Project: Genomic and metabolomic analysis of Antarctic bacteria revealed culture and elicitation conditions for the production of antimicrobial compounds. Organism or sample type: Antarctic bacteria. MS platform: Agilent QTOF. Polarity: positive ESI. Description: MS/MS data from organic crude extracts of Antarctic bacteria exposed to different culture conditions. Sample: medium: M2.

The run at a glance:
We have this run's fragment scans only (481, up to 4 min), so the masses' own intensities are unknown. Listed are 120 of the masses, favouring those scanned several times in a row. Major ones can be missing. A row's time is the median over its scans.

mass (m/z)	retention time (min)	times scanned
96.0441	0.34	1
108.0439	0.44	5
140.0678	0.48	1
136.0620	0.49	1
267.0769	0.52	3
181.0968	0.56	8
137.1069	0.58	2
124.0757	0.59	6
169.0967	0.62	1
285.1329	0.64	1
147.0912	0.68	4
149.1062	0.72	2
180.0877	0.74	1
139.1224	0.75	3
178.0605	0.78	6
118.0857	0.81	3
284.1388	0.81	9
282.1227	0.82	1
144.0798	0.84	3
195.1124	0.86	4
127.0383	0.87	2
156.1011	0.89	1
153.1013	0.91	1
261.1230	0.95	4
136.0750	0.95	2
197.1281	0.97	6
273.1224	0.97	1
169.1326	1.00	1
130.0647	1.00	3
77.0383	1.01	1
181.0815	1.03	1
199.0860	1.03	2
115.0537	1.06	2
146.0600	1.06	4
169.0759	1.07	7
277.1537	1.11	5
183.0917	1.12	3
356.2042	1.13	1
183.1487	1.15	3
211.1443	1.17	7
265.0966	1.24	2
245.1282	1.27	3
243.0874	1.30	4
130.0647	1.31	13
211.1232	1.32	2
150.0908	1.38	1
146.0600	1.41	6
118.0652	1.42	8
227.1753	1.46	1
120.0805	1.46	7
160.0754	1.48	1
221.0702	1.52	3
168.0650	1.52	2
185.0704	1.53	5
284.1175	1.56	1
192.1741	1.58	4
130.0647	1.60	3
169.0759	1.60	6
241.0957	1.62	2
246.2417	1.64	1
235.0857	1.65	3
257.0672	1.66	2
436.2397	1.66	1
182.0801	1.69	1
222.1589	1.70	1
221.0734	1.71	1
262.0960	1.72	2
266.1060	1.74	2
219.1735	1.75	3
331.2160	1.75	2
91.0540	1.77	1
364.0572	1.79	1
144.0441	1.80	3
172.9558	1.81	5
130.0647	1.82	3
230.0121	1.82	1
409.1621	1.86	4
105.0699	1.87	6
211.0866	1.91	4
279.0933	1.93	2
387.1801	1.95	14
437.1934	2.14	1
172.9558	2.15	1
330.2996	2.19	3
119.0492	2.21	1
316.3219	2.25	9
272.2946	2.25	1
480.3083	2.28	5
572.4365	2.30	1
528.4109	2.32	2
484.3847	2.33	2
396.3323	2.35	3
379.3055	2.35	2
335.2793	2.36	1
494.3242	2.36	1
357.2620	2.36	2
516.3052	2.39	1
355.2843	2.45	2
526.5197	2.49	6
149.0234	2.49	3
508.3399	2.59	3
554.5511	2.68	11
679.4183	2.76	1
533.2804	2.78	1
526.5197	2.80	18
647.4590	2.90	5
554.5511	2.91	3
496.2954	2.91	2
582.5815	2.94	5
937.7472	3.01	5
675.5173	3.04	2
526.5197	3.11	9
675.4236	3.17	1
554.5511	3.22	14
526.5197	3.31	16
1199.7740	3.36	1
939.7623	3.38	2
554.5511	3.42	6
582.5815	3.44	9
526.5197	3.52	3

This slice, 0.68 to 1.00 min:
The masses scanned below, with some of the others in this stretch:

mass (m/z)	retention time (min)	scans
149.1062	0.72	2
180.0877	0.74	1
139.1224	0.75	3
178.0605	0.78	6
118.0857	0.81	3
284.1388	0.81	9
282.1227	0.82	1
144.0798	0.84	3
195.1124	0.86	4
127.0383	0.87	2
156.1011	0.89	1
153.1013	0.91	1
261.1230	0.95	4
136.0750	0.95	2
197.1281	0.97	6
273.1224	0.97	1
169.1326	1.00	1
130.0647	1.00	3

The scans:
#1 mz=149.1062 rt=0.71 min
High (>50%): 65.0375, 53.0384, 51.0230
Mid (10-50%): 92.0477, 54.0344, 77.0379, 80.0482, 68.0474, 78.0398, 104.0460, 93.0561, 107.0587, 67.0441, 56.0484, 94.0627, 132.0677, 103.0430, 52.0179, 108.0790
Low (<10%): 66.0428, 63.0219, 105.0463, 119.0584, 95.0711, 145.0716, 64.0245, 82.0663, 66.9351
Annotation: Likely formula C9H12N2 ([M+H]+, ion C9H13N2+). A better scan would help confirm this.
Annotated peaks:
- m/z 119.0584 C7H7N2+ (loss of C2H6)
- m/z 108.0790 C7H10N+ (loss of C2H3N)
- m/z 107.0587 C6H7N2+ (loss of C3H6)
- m/z 92.0477 C6H6N+ (loss of C3H7N)
- m/z 82.0663 C5H8N+ (loss of C4H5N)
- m/z 80.0482 C5H6N+ (loss of C4H7N)
- m/z 77.0379 C6H5+ (loss of C3H8N2)
- m/z 65.0375 C5H5+ (loss of C4H8N2)
- m/z 63.0219 C5H3+ (loss of C4H10N2)
- m/z 56.0484 C3H6N+ (loss of C6H7N)
- m/z 54.0344 C3H4N+ (loss of C6H9N)
- m/z 53.0384 C4H5+ (loss of C5H8N2)
- m/z 52.0179 C3H2N+ (loss of C6H11N)
- m/z 51.0230 C4H3+ (loss of C5H10N2)

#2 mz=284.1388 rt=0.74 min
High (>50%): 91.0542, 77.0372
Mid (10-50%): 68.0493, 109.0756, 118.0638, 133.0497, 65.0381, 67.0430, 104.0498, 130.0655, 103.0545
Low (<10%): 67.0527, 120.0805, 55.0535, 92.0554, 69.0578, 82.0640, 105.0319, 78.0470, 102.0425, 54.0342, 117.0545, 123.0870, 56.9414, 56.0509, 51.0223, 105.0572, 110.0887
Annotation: Likely formula C16H17N3O2 ([M+H]+, ion C16H18N3O2+).
Annotated peaks:
- m/z 130.0655 C9H8N+
- m/z 120.0805 C8H10N+
- m/z 118.0638 C8H8N+
- m/z 109.0756 C6H9N2+
- m/z 104.0498 C7H6N+
- m/z 103.0545 C8H7+
- m/z 91.0542 C7H7+
- m/z 82.0640 C5H8N+
- m/z 77.0372 C6H5+
- m/z 68.0493 C4H6N+
- m/z 67.0527 C5H7+
- m/z 65.0381 C5H5+
- m/z 56.0509 C3H6N+
- m/z 55.0535 C4H7+
- m/z 54.0342 C3H4N+
- m/z 51.0223 C4H3+

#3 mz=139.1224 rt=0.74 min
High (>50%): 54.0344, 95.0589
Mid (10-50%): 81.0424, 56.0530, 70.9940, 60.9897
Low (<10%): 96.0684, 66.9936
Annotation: Likely formula C8H14N2 ([M+H]+, ion C8H15N2+). A better scan would help confirm this.
Structure candidates for C8H14N2 [M+H]+, most likely first:
- N-cyclopropyl-1-methylpyrrolidin-2-imine, CN1CCCC1=NC1CC1 0.09
- 4-pentyl-1H-pyrazole, CCCCCc1cn[nH]c1 0.03
- none of these 0.88
Annotated peaks:
- m/z 95.0589 C5H7N2+ (loss of C3H8)
- m/z 54.0344 C3H4N+ (loss of C5H11N)

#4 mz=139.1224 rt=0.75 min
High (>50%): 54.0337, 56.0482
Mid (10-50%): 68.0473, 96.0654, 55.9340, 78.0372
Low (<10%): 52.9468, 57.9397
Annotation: Likely formula C8H14N2 ([M+H]+, ion C8H15N2+). A better scan would help confirm this.
Annotated peaks:
- m/z 56.0482 C3H6N+ (loss of C5H9N)
- m/z 54.0337 C3H4N+ (loss of C5H11N)

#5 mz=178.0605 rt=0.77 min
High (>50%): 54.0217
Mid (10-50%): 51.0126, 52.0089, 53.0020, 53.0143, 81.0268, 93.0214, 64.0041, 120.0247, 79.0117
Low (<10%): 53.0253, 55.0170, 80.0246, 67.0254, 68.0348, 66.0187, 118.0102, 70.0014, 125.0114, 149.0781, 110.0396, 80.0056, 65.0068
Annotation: Ion formula probably C8H8N3O2+. A better scan would help confirm this.
Annotated peaks:
- m/z 80.0246 C3H2N3+ (loss of C5H6O2)
- m/z 55.0170 C3H3O+
- m/z 53.0143 C2HN2+
- m/z 53.0020 C3HO+

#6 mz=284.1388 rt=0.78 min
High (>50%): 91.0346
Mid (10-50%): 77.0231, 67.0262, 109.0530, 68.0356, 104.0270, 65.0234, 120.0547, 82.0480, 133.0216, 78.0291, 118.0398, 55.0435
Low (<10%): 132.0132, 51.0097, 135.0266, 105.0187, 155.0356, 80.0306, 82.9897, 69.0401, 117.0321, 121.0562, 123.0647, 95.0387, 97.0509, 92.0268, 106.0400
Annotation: Composition C16H18N3O2+; not identified further. A better scan would help confirm this. Some main peaks are unassigned, so the spectrum may be mixed.

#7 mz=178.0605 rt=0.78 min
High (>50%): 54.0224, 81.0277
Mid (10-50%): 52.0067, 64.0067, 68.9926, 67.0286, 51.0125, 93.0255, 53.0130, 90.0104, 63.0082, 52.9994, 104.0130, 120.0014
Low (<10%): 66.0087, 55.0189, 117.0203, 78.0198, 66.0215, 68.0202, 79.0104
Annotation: Ion formula probably C8H8N3O2+. A better scan would help confirm this.
Annotated peaks:
- m/z 67.0286 C3H3N2+
- m/z 55.0189 C3H3O+

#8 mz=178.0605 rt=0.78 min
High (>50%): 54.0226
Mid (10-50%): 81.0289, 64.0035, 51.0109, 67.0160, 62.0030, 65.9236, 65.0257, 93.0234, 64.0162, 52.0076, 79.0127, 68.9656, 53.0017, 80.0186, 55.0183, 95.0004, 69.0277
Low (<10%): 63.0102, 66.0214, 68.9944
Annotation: Ion formula probably C8H8N3O2+. A better scan would help confirm this.
Annotated peaks:
- m/z 62.0030 C4N+
- m/z 55.0183 C3H3O+
- m/z 53.0017 C3HO+

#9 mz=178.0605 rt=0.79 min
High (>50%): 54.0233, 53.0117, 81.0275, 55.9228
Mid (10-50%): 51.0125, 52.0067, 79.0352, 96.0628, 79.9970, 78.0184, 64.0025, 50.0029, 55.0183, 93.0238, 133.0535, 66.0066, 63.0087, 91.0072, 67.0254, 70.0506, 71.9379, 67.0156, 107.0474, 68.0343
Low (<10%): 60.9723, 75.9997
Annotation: Ion formula probably C8H8N3O2+. A better scan would help confirm this. Some main peaks are unassigned, so the spectrum may be mixed.

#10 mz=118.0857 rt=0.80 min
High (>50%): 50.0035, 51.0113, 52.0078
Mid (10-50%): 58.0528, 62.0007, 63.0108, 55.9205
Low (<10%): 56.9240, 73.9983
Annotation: Ion formula probably C5H12NO2+.

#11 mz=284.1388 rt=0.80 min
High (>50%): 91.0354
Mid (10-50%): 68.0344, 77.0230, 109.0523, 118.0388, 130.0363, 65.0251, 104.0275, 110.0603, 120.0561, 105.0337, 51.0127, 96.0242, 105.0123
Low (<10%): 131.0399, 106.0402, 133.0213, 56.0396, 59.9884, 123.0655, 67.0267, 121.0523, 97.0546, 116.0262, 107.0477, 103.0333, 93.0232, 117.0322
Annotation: Composition C16H18N3O2+; not identified further. A better scan would help confirm this. Some main peaks are unassigned, so the spectrum may be mixed.

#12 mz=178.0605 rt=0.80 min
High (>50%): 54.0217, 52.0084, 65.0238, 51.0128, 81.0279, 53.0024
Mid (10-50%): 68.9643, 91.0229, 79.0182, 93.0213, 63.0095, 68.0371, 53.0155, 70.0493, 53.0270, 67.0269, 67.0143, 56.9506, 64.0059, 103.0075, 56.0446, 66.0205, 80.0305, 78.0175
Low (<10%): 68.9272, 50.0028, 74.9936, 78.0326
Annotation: Ion formula probably C8H8N3O2+. Some main peaks are unassigned, so the spectrum may be mixed.

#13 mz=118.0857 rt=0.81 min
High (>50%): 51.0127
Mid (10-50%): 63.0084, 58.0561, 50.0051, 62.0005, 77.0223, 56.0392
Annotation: Composition C5H12NO2+; not identified further. A better scan would help confirm this. Some main peaks are unassigned, so the spectrum may be mixed.

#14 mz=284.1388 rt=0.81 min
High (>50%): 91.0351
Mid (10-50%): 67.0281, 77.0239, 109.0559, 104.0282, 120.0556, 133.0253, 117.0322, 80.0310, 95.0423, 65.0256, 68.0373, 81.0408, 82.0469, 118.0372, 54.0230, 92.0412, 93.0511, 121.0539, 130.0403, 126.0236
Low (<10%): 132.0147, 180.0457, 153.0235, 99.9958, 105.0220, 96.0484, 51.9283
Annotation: Composition C16H18N3O2+; not identified further. A better scan would help confirm this. Some main peaks are unassigned, so the spectrum may be mixed.

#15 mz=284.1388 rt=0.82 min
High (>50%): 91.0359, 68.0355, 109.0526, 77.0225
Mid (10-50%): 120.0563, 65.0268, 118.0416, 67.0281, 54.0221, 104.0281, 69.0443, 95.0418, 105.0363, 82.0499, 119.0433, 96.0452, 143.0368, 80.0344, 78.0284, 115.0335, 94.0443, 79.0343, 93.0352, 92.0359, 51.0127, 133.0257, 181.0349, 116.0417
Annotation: Likely formula C16H17N3O2 ([M+H]+, ion C16H18N3O2+). A better scan would help confirm this.
Annotated peaks:
- m/z 120.0563 C6H6N3+
- m/z 96.0452 C5H6NO+
- m/z 69.0443 C3H5N2+
- m/z 67.0281 C3H3N2+

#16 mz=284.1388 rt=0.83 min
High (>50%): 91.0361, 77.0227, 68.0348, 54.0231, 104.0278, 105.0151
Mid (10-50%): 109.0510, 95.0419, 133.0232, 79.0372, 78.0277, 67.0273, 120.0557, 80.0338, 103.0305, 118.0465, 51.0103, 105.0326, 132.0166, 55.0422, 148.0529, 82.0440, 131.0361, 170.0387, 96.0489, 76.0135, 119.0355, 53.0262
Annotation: Composition C16H18N3O2+; not identified further. A better scan would help confirm this.

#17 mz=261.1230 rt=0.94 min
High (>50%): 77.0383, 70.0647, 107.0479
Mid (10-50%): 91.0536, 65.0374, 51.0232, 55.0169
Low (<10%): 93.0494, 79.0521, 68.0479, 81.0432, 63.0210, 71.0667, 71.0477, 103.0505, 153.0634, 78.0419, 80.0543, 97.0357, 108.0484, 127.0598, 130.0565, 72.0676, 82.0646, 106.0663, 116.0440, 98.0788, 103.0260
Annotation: cyclo(tyrosyl-prolyl), O=C1NC(Cc2ccc(O)cc2)C(=O)N2CCCC12 or a close isomer (C14H16N2O3, [M+H]+). Class: Carboxylic acids and derivatives.
Annotated peaks:
- m/z 107.0479 C7H7O+
- m/z 103.0505 C3H7N2O2+
- m/z 91.0536 C7H7+
- m/z 81.0432 C4H5N2+
- m/z 77.0383 C6H5+
- m/z 71.0477 C4H7O+
- m/z 70.0647 C4H8N+
- m/z 68.0479 C4H6N+
- m/z 65.0374 C5H5+
- m/z 55.0169 C3H3O+
- m/z 51.0232 C4H3+

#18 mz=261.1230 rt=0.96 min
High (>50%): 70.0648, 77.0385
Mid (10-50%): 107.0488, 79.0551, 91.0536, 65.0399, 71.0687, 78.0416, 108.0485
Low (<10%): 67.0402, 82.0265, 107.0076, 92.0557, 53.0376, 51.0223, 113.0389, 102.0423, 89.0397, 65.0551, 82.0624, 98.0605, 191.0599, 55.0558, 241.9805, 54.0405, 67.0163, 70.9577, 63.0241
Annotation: cyclo(tyrosyl-prolyl), O=C1NC(Cc2ccc(O)cc2)C(=O)N2CCCC12 or a close isomer (C14H16N2O3, [M+H]+). Class: Carboxylic acids and derivatives.
Annotated peaks:
- m/z 113.0389 C9H5+
- m/z 107.0488 C7H7O+
- m/z 91.0536 C7H7+
- m/z 89.0397 C7H5+
- m/z 79.0551 C6H7+
- m/z 77.0385 C6H5+
- m/z 70.0648 C4H8N+
- m/z 65.0399 C5H5+
- m/z 53.0376 C4H5+
- m/z 51.0223 C4H3+

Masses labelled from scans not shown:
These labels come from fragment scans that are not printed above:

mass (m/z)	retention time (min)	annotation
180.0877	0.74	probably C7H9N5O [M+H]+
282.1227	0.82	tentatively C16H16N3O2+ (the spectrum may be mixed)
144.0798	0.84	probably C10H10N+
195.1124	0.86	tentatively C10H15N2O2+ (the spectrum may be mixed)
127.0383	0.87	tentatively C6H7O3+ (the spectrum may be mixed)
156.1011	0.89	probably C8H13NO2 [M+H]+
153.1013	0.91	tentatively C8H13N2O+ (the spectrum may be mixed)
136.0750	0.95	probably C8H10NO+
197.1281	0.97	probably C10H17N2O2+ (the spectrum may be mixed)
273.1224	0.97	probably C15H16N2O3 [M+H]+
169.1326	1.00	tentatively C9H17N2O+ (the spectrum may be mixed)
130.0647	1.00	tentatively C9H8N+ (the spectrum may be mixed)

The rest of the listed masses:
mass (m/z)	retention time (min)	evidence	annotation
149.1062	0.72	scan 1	probably C9H12N2 [M+H]+
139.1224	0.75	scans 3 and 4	probably C8H14N2 [M+H]+
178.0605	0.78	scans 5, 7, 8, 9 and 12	tentatively C8H8N3O2+
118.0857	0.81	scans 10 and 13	tentatively C5H12NO2+
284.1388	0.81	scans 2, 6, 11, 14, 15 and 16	probably C16H17N3O2 [M+H]+
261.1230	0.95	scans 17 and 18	cyclo(tyrosyl-prolyl) or an isomer, C14H16N2O3 [M+H]+